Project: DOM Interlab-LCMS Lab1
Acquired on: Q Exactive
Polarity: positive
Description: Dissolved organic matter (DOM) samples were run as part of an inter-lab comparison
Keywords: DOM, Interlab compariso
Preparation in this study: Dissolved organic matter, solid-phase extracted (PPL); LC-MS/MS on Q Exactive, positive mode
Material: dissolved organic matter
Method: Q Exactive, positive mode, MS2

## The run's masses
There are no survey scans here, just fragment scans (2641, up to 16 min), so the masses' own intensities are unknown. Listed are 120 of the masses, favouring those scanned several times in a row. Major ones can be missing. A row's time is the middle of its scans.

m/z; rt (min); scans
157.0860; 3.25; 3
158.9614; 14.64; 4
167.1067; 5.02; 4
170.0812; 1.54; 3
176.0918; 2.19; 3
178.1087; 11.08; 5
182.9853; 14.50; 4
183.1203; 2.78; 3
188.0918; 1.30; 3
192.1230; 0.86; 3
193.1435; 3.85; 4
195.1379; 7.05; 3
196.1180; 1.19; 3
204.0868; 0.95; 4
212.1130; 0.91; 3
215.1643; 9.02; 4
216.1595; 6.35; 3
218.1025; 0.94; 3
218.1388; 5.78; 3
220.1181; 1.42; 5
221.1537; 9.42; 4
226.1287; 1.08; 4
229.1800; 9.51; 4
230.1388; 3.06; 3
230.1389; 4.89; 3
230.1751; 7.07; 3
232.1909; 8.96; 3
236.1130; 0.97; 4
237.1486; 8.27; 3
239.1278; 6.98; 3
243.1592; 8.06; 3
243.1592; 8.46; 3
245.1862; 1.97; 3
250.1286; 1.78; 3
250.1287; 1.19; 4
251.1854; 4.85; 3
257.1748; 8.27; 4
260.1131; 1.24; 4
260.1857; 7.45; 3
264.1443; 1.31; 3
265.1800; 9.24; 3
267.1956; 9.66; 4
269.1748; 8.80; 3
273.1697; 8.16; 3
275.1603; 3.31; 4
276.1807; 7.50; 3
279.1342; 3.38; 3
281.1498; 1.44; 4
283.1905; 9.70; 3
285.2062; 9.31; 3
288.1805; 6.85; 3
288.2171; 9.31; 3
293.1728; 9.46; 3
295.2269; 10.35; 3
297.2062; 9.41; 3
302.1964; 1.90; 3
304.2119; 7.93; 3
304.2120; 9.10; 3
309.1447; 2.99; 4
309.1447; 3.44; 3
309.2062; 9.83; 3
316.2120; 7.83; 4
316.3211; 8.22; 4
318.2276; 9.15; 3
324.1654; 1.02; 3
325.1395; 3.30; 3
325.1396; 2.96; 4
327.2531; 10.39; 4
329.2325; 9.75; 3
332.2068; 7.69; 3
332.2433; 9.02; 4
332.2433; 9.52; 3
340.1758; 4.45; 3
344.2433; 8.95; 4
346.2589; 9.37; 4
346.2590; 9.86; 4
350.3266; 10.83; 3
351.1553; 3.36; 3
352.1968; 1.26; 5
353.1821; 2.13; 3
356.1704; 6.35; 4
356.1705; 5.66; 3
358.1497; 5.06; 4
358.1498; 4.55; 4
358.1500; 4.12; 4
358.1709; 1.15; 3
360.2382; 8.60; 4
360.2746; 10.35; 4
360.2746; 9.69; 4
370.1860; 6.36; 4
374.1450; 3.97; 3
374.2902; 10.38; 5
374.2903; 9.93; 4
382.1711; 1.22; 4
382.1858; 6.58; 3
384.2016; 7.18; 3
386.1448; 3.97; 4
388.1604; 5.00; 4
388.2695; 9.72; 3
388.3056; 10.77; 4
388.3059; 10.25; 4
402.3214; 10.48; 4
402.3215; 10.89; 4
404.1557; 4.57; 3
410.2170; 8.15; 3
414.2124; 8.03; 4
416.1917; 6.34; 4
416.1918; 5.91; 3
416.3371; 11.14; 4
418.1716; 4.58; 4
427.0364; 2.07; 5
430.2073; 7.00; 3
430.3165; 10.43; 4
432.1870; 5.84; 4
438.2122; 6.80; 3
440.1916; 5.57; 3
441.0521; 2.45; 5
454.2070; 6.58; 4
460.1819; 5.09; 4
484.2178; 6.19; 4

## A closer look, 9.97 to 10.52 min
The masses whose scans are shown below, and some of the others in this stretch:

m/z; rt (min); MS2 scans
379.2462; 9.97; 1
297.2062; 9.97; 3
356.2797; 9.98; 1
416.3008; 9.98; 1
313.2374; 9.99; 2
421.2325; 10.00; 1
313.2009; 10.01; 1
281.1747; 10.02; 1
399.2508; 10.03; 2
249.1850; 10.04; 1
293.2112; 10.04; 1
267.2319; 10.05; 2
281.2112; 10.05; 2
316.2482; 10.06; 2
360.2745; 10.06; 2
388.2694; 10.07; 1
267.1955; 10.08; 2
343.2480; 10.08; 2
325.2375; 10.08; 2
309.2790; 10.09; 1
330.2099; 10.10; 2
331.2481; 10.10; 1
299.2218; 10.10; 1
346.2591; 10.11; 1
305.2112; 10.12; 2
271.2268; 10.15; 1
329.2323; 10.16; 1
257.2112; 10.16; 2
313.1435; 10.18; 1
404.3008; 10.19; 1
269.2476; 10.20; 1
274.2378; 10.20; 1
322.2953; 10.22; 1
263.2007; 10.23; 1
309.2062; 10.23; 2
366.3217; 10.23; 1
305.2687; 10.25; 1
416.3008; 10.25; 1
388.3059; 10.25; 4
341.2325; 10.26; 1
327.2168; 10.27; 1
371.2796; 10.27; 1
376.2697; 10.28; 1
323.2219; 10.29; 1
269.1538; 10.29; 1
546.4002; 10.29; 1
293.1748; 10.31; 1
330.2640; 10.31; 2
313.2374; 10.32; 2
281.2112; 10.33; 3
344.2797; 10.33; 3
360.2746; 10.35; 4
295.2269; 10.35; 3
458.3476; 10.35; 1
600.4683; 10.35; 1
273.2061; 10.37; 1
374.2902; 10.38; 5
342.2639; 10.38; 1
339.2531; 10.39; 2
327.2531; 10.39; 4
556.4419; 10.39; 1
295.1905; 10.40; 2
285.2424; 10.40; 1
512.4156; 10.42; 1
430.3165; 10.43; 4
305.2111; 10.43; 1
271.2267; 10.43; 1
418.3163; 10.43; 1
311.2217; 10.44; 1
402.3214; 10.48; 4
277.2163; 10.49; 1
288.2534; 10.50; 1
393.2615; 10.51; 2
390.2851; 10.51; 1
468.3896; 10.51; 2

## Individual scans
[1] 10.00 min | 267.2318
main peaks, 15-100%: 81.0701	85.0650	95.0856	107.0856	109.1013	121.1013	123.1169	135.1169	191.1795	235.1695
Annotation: C17H31O2+; most likely C17H30O2 as [M+H]+. No structure assigned.
Fragment ions: m/z 81.0701 C6H9+; m/z 85.0650 C5H9O+; m/z 95.0856 C7H11+; m/z 107.0856 C8H11+; m/z 109.1013 C8H13+; m/z 121.1013 C9H13+; m/z 123.1169 C9H15+; m/z 135.1169 C10H15+; m/z 191.1795 C14H23+ loss of C3H8O2

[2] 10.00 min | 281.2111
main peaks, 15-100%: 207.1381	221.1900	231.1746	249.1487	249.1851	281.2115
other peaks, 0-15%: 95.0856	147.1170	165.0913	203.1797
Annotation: Composition C17H29O3+; not identified further.
Fragment ions: m/z 95.0856 C7H11+; m/z 147.1170 C11H15+; m/z 165.0913 C10H13O2+; m/z 203.1797 C15H23+ loss of C2H6O3; m/z 207.1381 C13H19O2+ loss of C4H10O; m/z 221.1900 C15H25O+ loss of C2H4O2; m/z 231.1746 C16H23O+; m/z 249.1851 C16H25O2+ loss of CH4O; m/z 281.2115 C17H29O3+ (precursor)

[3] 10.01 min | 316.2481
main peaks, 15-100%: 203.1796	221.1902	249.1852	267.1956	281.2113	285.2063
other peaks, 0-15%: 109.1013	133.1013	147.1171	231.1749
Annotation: Composition C17H34NO4+; not identified further.
Fragment ions: m/z 109.1013 C8H13+; m/z 133.1013 C10H13+; m/z 147.1171 C11H15+; m/z 203.1796 C15H23+; m/z 221.1902 C15H25O+; m/z 231.1749 C16H23O+; m/z 249.1852 C16H25O2+; m/z 267.1956 C16H27O3+; m/z 281.2113 C17H29O3+ loss of H2O + NH3; m/z 285.2063 C16H29O4+ loss of CH5N

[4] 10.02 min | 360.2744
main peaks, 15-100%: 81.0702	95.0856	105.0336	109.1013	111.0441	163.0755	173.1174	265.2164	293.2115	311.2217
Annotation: C19H38NO5+; most likely C19H34O5 as [M+NH4]+. No structure assigned.
Fragment ions: m/z 81.0702 C6H9+; m/z 95.0856 C7H11+; m/z 105.0336 C7H5O+; m/z 109.1013 C8H13+; m/z 111.0441 C6H7O2+; m/z 163.0755 C10H11O2+; m/z 173.1174 C9H17O3+; m/z 265.2164 C17H29O2+; m/z 293.2115 C18H29O3+; m/z 311.2217 C18H31O4+

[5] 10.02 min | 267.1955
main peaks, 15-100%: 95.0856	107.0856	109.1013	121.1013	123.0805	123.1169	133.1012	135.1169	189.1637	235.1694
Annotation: Composition C16H27O3+; not identified further.
Fragment ions: m/z 95.0856 C7H11+; m/z 107.0856 C8H11+; m/z 109.1013 C8H13+; m/z 121.1013 C9H13+; m/z 123.0805 C8H11O+; m/z 123.1169 C9H15+; m/z 133.1012 C10H13+; m/z 135.1169 C10H15+; m/z 189.1637 C14H21+ loss of C2H6O3; m/z 235.1694 C15H23O2+ loss of CH4O

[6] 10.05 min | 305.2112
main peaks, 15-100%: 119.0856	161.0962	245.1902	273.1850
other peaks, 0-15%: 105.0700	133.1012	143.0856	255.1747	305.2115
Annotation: Composition C19H29O3+; not identified further.
Fragment ions: m/z 105.0700 C8H9+; m/z 119.0856 C9H11+; m/z 133.1012 C10H13+; m/z 143.0856 C11H11+; m/z 161.0962 C11H13O+; m/z 245.1902 C17H25O+ loss of C2H4O2; m/z 255.1747 C18H23O+; m/z 273.1850 C18H25O2+ loss of CH4O; m/z 305.2115 C19H29O3+ (precursor)

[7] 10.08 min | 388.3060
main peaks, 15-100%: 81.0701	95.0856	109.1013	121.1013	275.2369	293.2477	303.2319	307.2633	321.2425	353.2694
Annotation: Composition C21H42NO5+; not identified further.
Fragment ions: m/z 81.0701 C6H9+; m/z 95.0856 C7H11+; m/z 109.1013 C8H13+; m/z 121.1013 C9H13+; m/z 275.2369 C19H31O+; m/z 293.2477 C19H33O2+; m/z 303.2319 C20H31O2+; m/z 307.2633 C20H35O2+; m/z 321.2425 C20H33O3+; m/z 353.2694 C21H37O4+ loss of H2O + NH3

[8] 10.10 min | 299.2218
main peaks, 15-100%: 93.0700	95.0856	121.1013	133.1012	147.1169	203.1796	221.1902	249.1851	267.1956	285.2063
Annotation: Tentatively the lipid FA 16:2;O2 methyl ester (C17H30O4, [M+H]+).
Fragment ions: m/z 93.0700 C7H9+; m/z 95.0856 C7H11+; m/z 121.1013 C9H13+; m/z 133.1012 C10H13+; m/z 147.1169 C11H15+; m/z 203.1796 C15H23+; m/z 221.1902 C15H25O+ loss of C2H6O3; m/z 249.1851 C16H25O2+; m/z 267.1956 C16H27O3+ loss of CH4O; m/z 285.2063 C16H29O4+ loss of CH2

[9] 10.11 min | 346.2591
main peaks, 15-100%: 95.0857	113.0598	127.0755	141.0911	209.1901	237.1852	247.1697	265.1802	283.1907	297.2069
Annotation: Composition C18H36NO5+; not identified further.
Fragment ions: m/z 95.0857 C7H11+; m/z 113.0598 C6H9O2+; m/z 127.0755 C7H11O2+; m/z 141.0911 C8H13O2+; m/z 209.1901 C14H25O+; m/z 237.1852 C15H25O2+; m/z 247.1697 C16H23O2+; m/z 265.1802 C16H25O3+; m/z 283.1907 C16H27O4+; m/z 297.2069 C17H29O4+

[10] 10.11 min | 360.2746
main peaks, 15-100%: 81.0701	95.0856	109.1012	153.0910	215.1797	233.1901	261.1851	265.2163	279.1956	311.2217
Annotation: Composition C19H38NO5+; not identified further.
Fragment ions: m/z 81.0701 C6H9+; m/z 95.0856 C7H11+; m/z 109.1012 C8H13+; m/z 153.0910 C9H13O2+; m/z 215.1797 C16H23+; m/z 233.1901 C16H25O+; m/z 261.1851 C17H25O2+; m/z 265.2163 C17H29O2+; m/z 279.1956 C17H27O3+; m/z 311.2217 C18H31O4+

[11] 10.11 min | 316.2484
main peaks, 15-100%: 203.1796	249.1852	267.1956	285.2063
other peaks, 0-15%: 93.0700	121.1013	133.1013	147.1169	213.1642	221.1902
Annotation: Elutes with scan 8, and together they fit one molecule, C17H30O4, as [M+H]+ there and [M+NH4]+ here. The ion is then C17H34NO4+.
Fragment ions: m/z 93.0700 C7H9+; m/z 121.1013 C9H13+; m/z 133.1013 C10H13+; m/z 147.1169 C11H15+; m/z 203.1796 C15H23+; m/z 213.1642 C16H21+; m/z 221.1902 C15H25O+; m/z 249.1852 C16H25O2+; m/z 267.1956 C16H27O3+; m/z 285.2063 C16H29O4+ loss of CH5N

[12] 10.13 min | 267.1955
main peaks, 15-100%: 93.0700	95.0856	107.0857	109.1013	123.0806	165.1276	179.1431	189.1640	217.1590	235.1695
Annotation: Composition C16H27O3+; not identified further. May be an in-source fragment.
Fragment ions: m/z 93.0700 C7H9+; m/z 95.0856 C7H11+; m/z 107.0857 C8H11+; m/z 109.1013 C8H13+; m/z 123.0806 C8H11O+; m/z 165.1276 C11H17O+; m/z 179.1431 C12H19O+ loss of C4H8O2; m/z 189.1640 C14H21+ loss of C2H6O3; m/z 217.1590 C15H21O+; m/z 235.1695 C15H23O2+ loss of CH4O

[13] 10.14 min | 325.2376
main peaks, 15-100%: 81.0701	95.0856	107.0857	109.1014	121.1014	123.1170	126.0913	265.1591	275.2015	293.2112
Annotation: Composition C19H33O4+; not identified further.
Fragment ions: m/z 81.0701 C6H9+; m/z 95.0856 C7H11+; m/z 107.0857 C8H11+; m/z 109.1014 C8H13+; m/z 121.1014 C9H13+; m/z 123.1170 C9H15+; m/z 275.2015 C18H27O2+; m/z 293.2112 C18H29O3+ loss of CH4O

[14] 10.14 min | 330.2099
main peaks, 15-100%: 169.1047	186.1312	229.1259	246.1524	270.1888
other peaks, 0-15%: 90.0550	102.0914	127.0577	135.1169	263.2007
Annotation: C17H32NO3S+; most likely C17H31NO3S as [M+H]+. No structure assigned. Likely class: Carboxylic acids and derivatives.
Fragment ions: m/z 90.0550 C3H8NO2+; m/z 102.0914 C5H12NO+; m/z 127.0577 C7H11S+; m/z 135.1169 C10H15+; m/z 169.1047 C10H17S+; m/z 186.1312 C10H20NS+; m/z 229.1259 C12H21O2S+; m/z 246.1524 C12H24NO2S+ loss of C5H8O; m/z 263.2007 C17H27O2+; m/z 270.1888 C15H28NOS+ loss of C2H4O2

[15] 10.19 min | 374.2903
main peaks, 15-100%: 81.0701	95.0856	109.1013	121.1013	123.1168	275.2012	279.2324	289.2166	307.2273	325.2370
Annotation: Composition C20H40NO5+; not identified further.
Fragment ions: m/z 81.0701 C6H9+; m/z 95.0856 C7H11+; m/z 109.1013 C8H13+; m/z 121.1013 C9H13+; m/z 123.1168 C9H15+; m/z 275.2012 C18H27O2+; m/z 279.2324 C18H31O2+; m/z 289.2166 C19H29O2+; m/z 307.2273 C19H31O3+; m/z 325.2370 C19H33O4+

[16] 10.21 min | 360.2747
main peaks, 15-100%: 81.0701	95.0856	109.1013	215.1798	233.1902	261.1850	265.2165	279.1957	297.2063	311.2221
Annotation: C19H38NO5+; most likely C19H34O5 as [M+NH4]+. No structure assigned.
Fragment ions: m/z 81.0701 C6H9+; m/z 95.0856 C7H11+; m/z 109.1013 C8H13+; m/z 215.1798 C16H23+; m/z 233.1902 C16H25O+; m/z 261.1850 C17H25O2+; m/z 265.2165 C17H29O2+; m/z 279.1957 C17H27O3+; m/z 297.2063 C17H29O4+; m/z 311.2221 C18H31O4+

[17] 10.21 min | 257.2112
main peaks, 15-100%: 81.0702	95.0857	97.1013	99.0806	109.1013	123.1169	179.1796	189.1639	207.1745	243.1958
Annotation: Composition C15H29O3+; not identified further.
Fragment ions: m/z 81.0702 C6H9+; m/z 95.0857 C7H11+; m/z 97.1013 C7H13+; m/z 99.0806 C6H11O+; m/z 109.1013 C8H13+; m/z 123.1169 C9H15+; m/z 179.1796 C13H23+ loss of C2H6O3; m/z 189.1639 C14H21+; m/z 207.1745 C14H23O+; m/z 243.1958 C14H27O3+ loss of CH2

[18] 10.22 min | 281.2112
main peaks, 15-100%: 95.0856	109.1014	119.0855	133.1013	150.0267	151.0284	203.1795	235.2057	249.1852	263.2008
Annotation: Best ion formula, uncertain: C17H29O3+.
Fragment ions: m/z 95.0856 C7H11+; m/z 109.1014 C8H13+; m/z 119.0855 C9H11+; m/z 133.1013 C10H13+; m/z 203.1795 C15H23+ loss of C2H6O3; m/z 235.2057 C16H27O+ loss of CH2O2; m/z 249.1852 C16H25O2+ loss of CH4O; m/z 263.2008 C17H27O2+ loss of H2O

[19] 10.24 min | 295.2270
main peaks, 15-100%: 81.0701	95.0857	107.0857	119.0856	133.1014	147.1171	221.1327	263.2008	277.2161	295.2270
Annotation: Composition C18H31O3+; not identified further.
Fragment ions: m/z 81.0701 C6H9+; m/z 95.0857 C7H11+; m/z 107.0857 C8H11+; m/z 119.0856 C9H11+; m/z 133.1014 C10H13+; m/z 147.1171 C11H15+; m/z 263.2008 C17H27O2+ loss of CH4O; m/z 277.2161 C18H29O2+ loss of H2O; m/z 295.2270 C18H31O3+ (precursor)

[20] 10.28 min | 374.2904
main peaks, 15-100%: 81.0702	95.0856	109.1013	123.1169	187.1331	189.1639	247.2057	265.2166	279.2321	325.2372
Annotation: Composition C20H40NO5+; not identified further.
Fragment ions: m/z 81.0702 C6H9+; m/z 95.0856 C7H11+; m/z 109.1013 C8H13+; m/z 123.1169 C9H15+; m/z 187.1331 C10H19O3+; m/z 189.1639 C14H21+; m/z 247.2057 C17H27O+; m/z 265.2166 C17H29O2+; m/z 279.2321 C18H31O2+; m/z 325.2372 C19H33O4+

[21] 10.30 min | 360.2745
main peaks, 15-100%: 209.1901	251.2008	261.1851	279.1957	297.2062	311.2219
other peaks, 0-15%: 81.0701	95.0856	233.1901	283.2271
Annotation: C19H38NO5+; most likely C19H34O5 as [M+NH4]+. No structure assigned.
Fragment ions: m/z 81.0701 C6H9+; m/z 95.0856 C7H11+; m/z 209.1901 C14H25O+; m/z 233.1901 C16H25O+; m/z 251.2008 C16H27O2+; m/z 261.1851 C17H25O2+; m/z 279.1957 C17H27O3+; m/z 283.2271 C17H31O3+ loss of C2H7NO2; m/z 297.2062 C17H29O4+; m/z 311.2219 C18H31O4+

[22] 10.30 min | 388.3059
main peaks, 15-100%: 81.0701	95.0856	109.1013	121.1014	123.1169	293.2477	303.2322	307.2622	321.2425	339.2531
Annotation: C21H42NO5+; most likely C21H38O5 as [M+NH4]+. No structure assigned.
Fragment ions: m/z 81.0701 C6H9+; m/z 95.0856 C7H11+; m/z 109.1013 C8H13+; m/z 121.1014 C9H13+; m/z 123.1169 C9H15+; m/z 293.2477 C19H33O2+; m/z 303.2322 C20H31O2+; m/z 321.2425 C20H33O3+; m/z 339.2531 C20H35O4+

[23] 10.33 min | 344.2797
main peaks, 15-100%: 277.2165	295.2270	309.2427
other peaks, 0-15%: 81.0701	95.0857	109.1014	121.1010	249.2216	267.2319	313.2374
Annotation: Composition C19H38NO4+; not identified further.
Fragment ions: m/z 81.0701 C6H9+; m/z 95.0857 C7H11+; m/z 109.1014 C8H13+; m/z 121.1010 C9H13+; m/z 249.2216 C17H29O+; m/z 267.2319 C17H31O2+ loss of C2H7NO2; m/z 277.2165 C18H29O2+; m/z 295.2270 C18H31O3+; m/z 309.2427 C19H33O3+ loss of H2O + NH3; m/z 313.2374 C18H33O4+ loss of CH5N

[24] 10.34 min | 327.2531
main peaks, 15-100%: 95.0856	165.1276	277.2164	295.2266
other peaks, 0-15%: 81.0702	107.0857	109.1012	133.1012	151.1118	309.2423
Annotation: C19H35O4+; most likely C19H34O4 as [M+H]+. No structure assigned.
Ranked candidates for C19H34O4 [M+H]+: methyl 9,12-dioxooctadecanoate, CCCCCCC(=O)CCC(=O)CCCCCCCC(=O)OC: 22%; methyl 8,11-dioxooctadecanoate, CCCCCCCC(=O)CCC(=O)CCCCCCC(=O)OC: 3%; not listed: 75%
Fragment ions: m/z 81.0702 C6H9+; m/z 95.0856 C7H11+; m/z 107.0857 C8H11+; m/z 109.1012 C8H13+; m/z 133.1012 C10H13+; m/z 151.1118 C10H15O+; m/z 165.1276 C11H17O+; m/z 277.2164 C18H29O2+; m/z 295.2266 C18H31O3+ loss of CH4O; m/z 309.2423 C19H33O3+ loss of H2O

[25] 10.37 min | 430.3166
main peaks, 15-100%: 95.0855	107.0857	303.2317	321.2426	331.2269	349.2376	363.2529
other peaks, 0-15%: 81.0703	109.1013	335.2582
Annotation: C23H44NO6+; most likely C23H40O6 as [M+NH4]+. No structure assigned.
Fragment ions: m/z 81.0703 C6H9+; m/z 95.0855 C7H11+; m/z 107.0857 C8H11+; m/z 109.1013 C8H13+; m/z 303.2317 C20H31O2+; m/z 321.2426 C20H33O3+; m/z 331.2269 C21H31O3+; m/z 335.2582 C21H35O3+; m/z 349.2376 C21H33O4+; m/z 363.2529 C22H35O4+

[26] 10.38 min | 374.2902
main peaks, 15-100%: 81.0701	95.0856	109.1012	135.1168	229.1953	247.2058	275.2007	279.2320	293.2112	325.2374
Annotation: Composition C20H40NO5+; not identified further.
Fragment ions: m/z 81.0701 C6H9+; m/z 95.0856 C7H11+; m/z 109.1012 C8H13+; m/z 135.1168 C10H15+; m/z 229.1953 C17H25+; m/z 247.2058 C17H27O+; m/z 275.2007 C18H27O2+; m/z 279.2320 C18H31O2+; m/z 293.2112 C18H29O3+; m/z 325.2374 C19H33O4+

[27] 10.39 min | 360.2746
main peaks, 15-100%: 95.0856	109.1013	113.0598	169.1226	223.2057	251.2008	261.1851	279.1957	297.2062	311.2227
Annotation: Composition C19H38NO5+; not identified further.
Fragment ions: m/z 95.0856 C7H11+; m/z 109.1013 C8H13+; m/z 113.0598 C6H9O2+; m/z 169.1226 C10H17O2+; m/z 223.2057 C15H27O+; m/z 251.2008 C16H27O2+; m/z 261.1851 C17H25O2+; m/z 279.1957 C17H27O3+; m/z 297.2062 C17H29O4+; m/z 311.2227 C18H31O4+

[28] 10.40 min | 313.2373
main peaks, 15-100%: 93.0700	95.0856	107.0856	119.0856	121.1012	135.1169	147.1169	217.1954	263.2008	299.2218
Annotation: C18H33O4+; most likely C18H32O4 as [M+H]+. No structure assigned.
Fragment ions: m/z 93.0700 C7H9+; m/z 95.0856 C7H11+; m/z 107.0856 C8H11+; m/z 119.0856 C9H11+; m/z 121.1012 C9H13+; m/z 135.1169 C10H15+; m/z 147.1169 C11H15+; m/z 217.1954 C16H25+; m/z 263.2008 C17H27O2+; m/z 299.2218 C17H31O4+ loss of CH2

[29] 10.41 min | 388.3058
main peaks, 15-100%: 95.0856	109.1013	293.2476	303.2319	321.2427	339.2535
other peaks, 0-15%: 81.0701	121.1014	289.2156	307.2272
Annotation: C21H42NO5+; most likely C21H38O5 as [M+NH4]+. No structure assigned.
Fragment ions: m/z 81.0701 C6H9+; m/z 95.0856 C7H11+; m/z 109.1013 C8H13+; m/z 121.1014 C9H13+; m/z 289.2156 C19H29O2+; m/z 293.2476 C19H33O2+; m/z 303.2319 C20H31O2+; m/z 307.2272 C19H31O3+; m/z 321.2427 C20H33O3+; m/z 339.2535 C20H35O4+

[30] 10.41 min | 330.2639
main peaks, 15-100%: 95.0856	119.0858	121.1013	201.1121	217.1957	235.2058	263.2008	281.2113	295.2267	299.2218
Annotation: Elutes with scan 28, and the two masses fit one molecule, C18H32O4, as [M+H]+ there and [M+NH4]+ here. That would make the ion C18H36NO4+.
Fragment ions: m/z 95.0856 C7H11+; m/z 119.0858 C9H11+; m/z 121.1013 C9H13+; m/z 201.1121 C10H17O4+; m/z 217.1957 C16H25+; m/z 235.2058 C16H27O+; m/z 263.2008 C17H27O2+; m/z 281.2113 C17H29O3+; m/z 295.2267 C18H31O3+ loss of H2O + NH3; m/z 299.2218 C17H31O4+ loss of CH5N

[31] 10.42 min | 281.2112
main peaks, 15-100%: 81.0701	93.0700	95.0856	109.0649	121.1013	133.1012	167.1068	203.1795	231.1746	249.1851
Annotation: Composition C17H29O3+; not identified further.
Fragment ions: m/z 81.0701 C6H9+; m/z 93.0700 C7H9+; m/z 95.0856 C7H11+; m/z 109.0649 C7H9O+; m/z 121.1013 C9H13+; m/z 133.1012 C10H13+; m/z 167.1068 C10H15O2+; m/z 203.1795 C15H23+ loss of C2H6O3; m/z 231.1746 C16H23O+; m/z 249.1851 C16H25O2+ loss of CH4O

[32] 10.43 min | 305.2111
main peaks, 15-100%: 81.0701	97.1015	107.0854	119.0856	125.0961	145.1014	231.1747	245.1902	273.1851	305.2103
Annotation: Composition C19H29O3+; not identified further.
Ranked candidates for C19H28O3 [M+H]+: CCC=CC=C1C(=O)C=CC1CCCCCCCC(=O)OC: 19%; not listed: 81%
Fragment ions: m/z 81.0701 C6H9+; m/z 97.1015 C7H13+; m/z 107.0854 C8H11+; m/z 119.0856 C9H11+; m/z 125.0961 C8H13O+; m/z 145.1014 C11H13+; m/z 231.1747 C16H23O+ loss of C3H6O2; m/z 245.1902 C17H25O+ loss of C2H4O2; m/z 273.1851 C18H25O2+ loss of CH4O; m/z 305.2103 C19H29O3+ (precursor)

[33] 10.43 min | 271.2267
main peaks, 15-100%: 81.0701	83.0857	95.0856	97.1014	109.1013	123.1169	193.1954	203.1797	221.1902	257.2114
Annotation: Composition C16H31O3+; not identified further.
Fragment ions: m/z 81.0701 C6H9+; m/z 83.0857 C6H11+; m/z 95.0856 C7H11+; m/z 97.1014 C7H13+; m/z 109.1013 C8H13+; m/z 123.1169 C9H15+; m/z 193.1954 C14H25+ loss of C2H6O3; m/z 203.1797 C15H23+; m/z 221.1902 C15H25O+; m/z 257.2114 C15H29O3+ loss of CH2

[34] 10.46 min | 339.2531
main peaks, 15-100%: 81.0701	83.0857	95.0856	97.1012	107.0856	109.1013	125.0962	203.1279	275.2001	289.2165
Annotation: Composition C20H35O4+; not identified further.
Fragment ions: m/z 81.0701 C6H9+; m/z 83.0857 C6H11+; m/z 95.0856 C7H11+; m/z 97.1012 C7H13+; m/z 107.0856 C8H11+; m/z 109.1013 C8H13+; m/z 125.0962 C8H13O+; m/z 203.1279 C10H19O4+; m/z 275.2001 C18H27O2+; m/z 289.2165 C19H29O2+

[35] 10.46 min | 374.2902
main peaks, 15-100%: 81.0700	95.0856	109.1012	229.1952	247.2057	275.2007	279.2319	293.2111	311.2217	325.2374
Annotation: Composition C20H40NO5+; not identified further.
Fragment ions: m/z 81.0700 C6H9+; m/z 95.0856 C7H11+; m/z 109.1012 C8H13+; m/z 229.1952 C17H25+; m/z 247.2057 C17H27O+; m/z 275.2007 C18H27O2+; m/z 279.2319 C18H31O2+; m/z 293.2111 C18H29O3+; m/z 311.2217 C18H31O4+; m/z 325.2374 C19H33O4+

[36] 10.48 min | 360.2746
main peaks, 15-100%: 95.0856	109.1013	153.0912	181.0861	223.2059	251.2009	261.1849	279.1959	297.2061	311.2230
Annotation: C19H38NO5+; most likely C19H34O5 as [M+NH4]+. No structure assigned.
Fragment ions: m/z 95.0856 C7H11+; m/z 109.1013 C8H13+; m/z 153.0912 C9H13O2+; m/z 181.0861 C10H13O3+; m/z 223.2059 C15H27O+; m/z 251.2009 C16H27O2+; m/z 261.1849 C17H25O2+; m/z 279.1959 C17H27O3+; m/z 297.2061 C17H29O4+; m/z 311.2230 C18H31O4+

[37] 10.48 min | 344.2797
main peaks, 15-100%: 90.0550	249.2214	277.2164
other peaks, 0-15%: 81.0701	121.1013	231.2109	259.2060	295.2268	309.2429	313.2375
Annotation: Appears at about the same time as scan 24, and together they fit one molecule, C19H34O4, as [M+H]+ there and [M+NH4]+ here. That would make the ion C19H38NO4+.
Fragment ions: m/z 81.0701 C6H9+; m/z 121.1013 C9H13+; m/z 231.2109 C17H27+; m/z 249.2214 C17H29O+; m/z 259.2060 C18H27O+; m/z 277.2164 C18H29O2+; m/z 295.2268 C18H31O3+; m/z 309.2429 C19H33O3+ loss of H2O + NH3; m/z 313.2375 C18H33O4+ loss of CH5N

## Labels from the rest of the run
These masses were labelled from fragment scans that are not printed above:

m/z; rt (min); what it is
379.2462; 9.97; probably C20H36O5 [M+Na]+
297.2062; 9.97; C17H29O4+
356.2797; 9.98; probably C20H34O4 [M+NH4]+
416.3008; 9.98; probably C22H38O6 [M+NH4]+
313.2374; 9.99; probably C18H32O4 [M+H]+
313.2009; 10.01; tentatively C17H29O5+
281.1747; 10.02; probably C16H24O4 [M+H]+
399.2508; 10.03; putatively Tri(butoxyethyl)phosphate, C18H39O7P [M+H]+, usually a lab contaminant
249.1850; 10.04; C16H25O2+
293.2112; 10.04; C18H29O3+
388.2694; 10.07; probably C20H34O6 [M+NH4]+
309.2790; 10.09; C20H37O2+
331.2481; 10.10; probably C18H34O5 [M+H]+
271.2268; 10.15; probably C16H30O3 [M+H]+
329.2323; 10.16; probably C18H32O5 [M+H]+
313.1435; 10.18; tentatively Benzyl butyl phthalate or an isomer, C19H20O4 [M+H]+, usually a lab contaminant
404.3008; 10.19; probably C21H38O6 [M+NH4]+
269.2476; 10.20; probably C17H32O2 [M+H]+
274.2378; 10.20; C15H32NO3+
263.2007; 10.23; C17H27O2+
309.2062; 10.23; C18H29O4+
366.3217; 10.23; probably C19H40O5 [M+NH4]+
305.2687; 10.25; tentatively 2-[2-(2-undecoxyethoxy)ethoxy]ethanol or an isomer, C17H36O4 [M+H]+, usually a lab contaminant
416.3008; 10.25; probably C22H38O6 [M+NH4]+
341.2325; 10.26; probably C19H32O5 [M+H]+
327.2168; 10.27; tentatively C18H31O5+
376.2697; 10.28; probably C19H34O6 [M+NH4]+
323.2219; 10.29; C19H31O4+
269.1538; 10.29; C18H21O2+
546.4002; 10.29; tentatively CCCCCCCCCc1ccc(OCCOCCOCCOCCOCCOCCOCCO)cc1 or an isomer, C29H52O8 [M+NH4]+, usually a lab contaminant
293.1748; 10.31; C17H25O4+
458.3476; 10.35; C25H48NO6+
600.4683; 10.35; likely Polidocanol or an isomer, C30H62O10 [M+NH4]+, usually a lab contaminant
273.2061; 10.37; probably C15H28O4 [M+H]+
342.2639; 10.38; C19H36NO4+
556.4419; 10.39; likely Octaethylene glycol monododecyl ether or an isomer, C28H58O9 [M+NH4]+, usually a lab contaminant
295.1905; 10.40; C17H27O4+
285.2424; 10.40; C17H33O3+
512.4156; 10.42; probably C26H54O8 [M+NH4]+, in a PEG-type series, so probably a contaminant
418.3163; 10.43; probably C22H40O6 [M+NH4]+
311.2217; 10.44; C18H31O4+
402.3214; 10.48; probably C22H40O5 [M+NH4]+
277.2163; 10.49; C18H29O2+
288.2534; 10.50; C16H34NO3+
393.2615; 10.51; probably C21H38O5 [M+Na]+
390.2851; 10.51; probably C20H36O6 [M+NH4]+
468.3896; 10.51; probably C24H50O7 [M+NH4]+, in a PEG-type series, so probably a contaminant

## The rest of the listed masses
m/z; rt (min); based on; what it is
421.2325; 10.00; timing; probably [M+Na]+ of the molecule that gives 399.2508 (putatively Tri(butoxyethyl)phosphate), usually a lab contaminant
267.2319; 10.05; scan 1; probably C17H30O2 [M+H]+
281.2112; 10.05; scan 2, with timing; probably [M+H-H2O]+ of the molecule that gives 299.2218 (tentatively FA 16:2;O2 methyl ester)
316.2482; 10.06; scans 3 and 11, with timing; probably [M+NH4]+ of the molecule that gives 299.2218 (tentatively FA 16:2;O2 methyl ester)
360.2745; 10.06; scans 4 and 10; probably C19H34O5 [M+NH4]+
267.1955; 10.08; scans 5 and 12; C16H27O3+
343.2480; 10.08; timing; probably [M+H]+ of the molecule that gives 360.2745 (C19H34O5)
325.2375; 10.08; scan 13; C19H33O4+
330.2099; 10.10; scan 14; probably C17H31NO3S [M+H]+
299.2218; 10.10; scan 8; tentatively FA 16:2;O2 methyl ester, C17H30O4 [M+H]+
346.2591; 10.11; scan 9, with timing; probably [M+NH4]+ of the molecule that gives 329.2323 (C18H32O5)
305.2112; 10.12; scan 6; C19H29O3+
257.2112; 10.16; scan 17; C15H29O3+
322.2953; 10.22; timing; probably [M+NH4]+ of the molecule that gives 305.2687 (tentatively 2-[2-(2-undecoxyethoxy)ethoxy]ethanol or an isomer), usually a lab contaminant
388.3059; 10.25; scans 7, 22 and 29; probably C21H38O5 [M+NH4]+
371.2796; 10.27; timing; probably [M+H]+ of the molecule that gives 388.3059 (C21H38O5)
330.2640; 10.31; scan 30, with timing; probably [M+NH4]+ of the molecule that gives 313.2374 (C18H32O4)
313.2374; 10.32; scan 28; probably C18H32O4 [M+H]+
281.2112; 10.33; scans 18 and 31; tentatively C17H29O3+
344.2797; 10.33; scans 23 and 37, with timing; probably [M+NH4]+ of the molecule that gives 327.2531 (C19H34O4)
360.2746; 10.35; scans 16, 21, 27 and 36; probably C19H34O5 [M+NH4]+
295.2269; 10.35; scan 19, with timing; probably [M+H-H2O]+ of the molecule that gives 313.2374 (C18H32O4)
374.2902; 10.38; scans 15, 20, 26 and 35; C20H40NO5+
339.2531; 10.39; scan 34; C20H35O4+
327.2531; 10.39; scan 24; probably C19H34O4 [M+H]+
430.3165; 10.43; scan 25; probably C23H40O6 [M+NH4]+
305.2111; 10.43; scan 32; C19H29O3+
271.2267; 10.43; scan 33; C16H31O3+

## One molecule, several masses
- At 10.03 min, 2 masses probably come from one molecule, putatively Tri(butoxyethyl)phosphate (C18H39O7P), usually a lab contaminant: 399.2508 [M+H]+ and 421.2325 [M+Na]+.
- At 10.06 min, 2 masses probably come from one molecule, C19H34O5: 360.2745 [M+NH4]+ and 343.2480 [M+H]+.
- At 10.10 min, 3 masses probably come from one molecule, tentatively FA 16:2;O2 methyl ester (C17H30O4): 299.2218 [M+H]+, 316.2482 [M+NH4]+ and 281.2112 [M+H-H2O]+.
- At 10.16 min, 2 masses probably come from one molecule, C18H32O5: 329.2323 [M+H]+ and 346.2591 [M+NH4]+.
- At 10.25 min, 2 masses probably come from one molecule, tentatively 2-[2-(2-undecoxyethoxy)ethoxy]ethanol or an isomer (C17H36O4), usually a lab contaminant: 305.2687 [M+H]+ and 322.2953 [M+NH4]+.
- At 10.25 min, 2 masses probably come from one molecule, C21H38O5: 388.3059 [M+NH4]+ and 371.2796 [M+H]+.
- At 10.32 min, 3 masses probably come from one molecule, C18H32O4: 313.2374 [M+H]+, 330.2640 [M+NH4]+ and 295.2269 [M+H-H2O]+.
- At 10.39 min, 2 masses probably come from one molecule, C19H34O4: 327.2531 [M+H]+ and 344.2797 [M+NH4]+.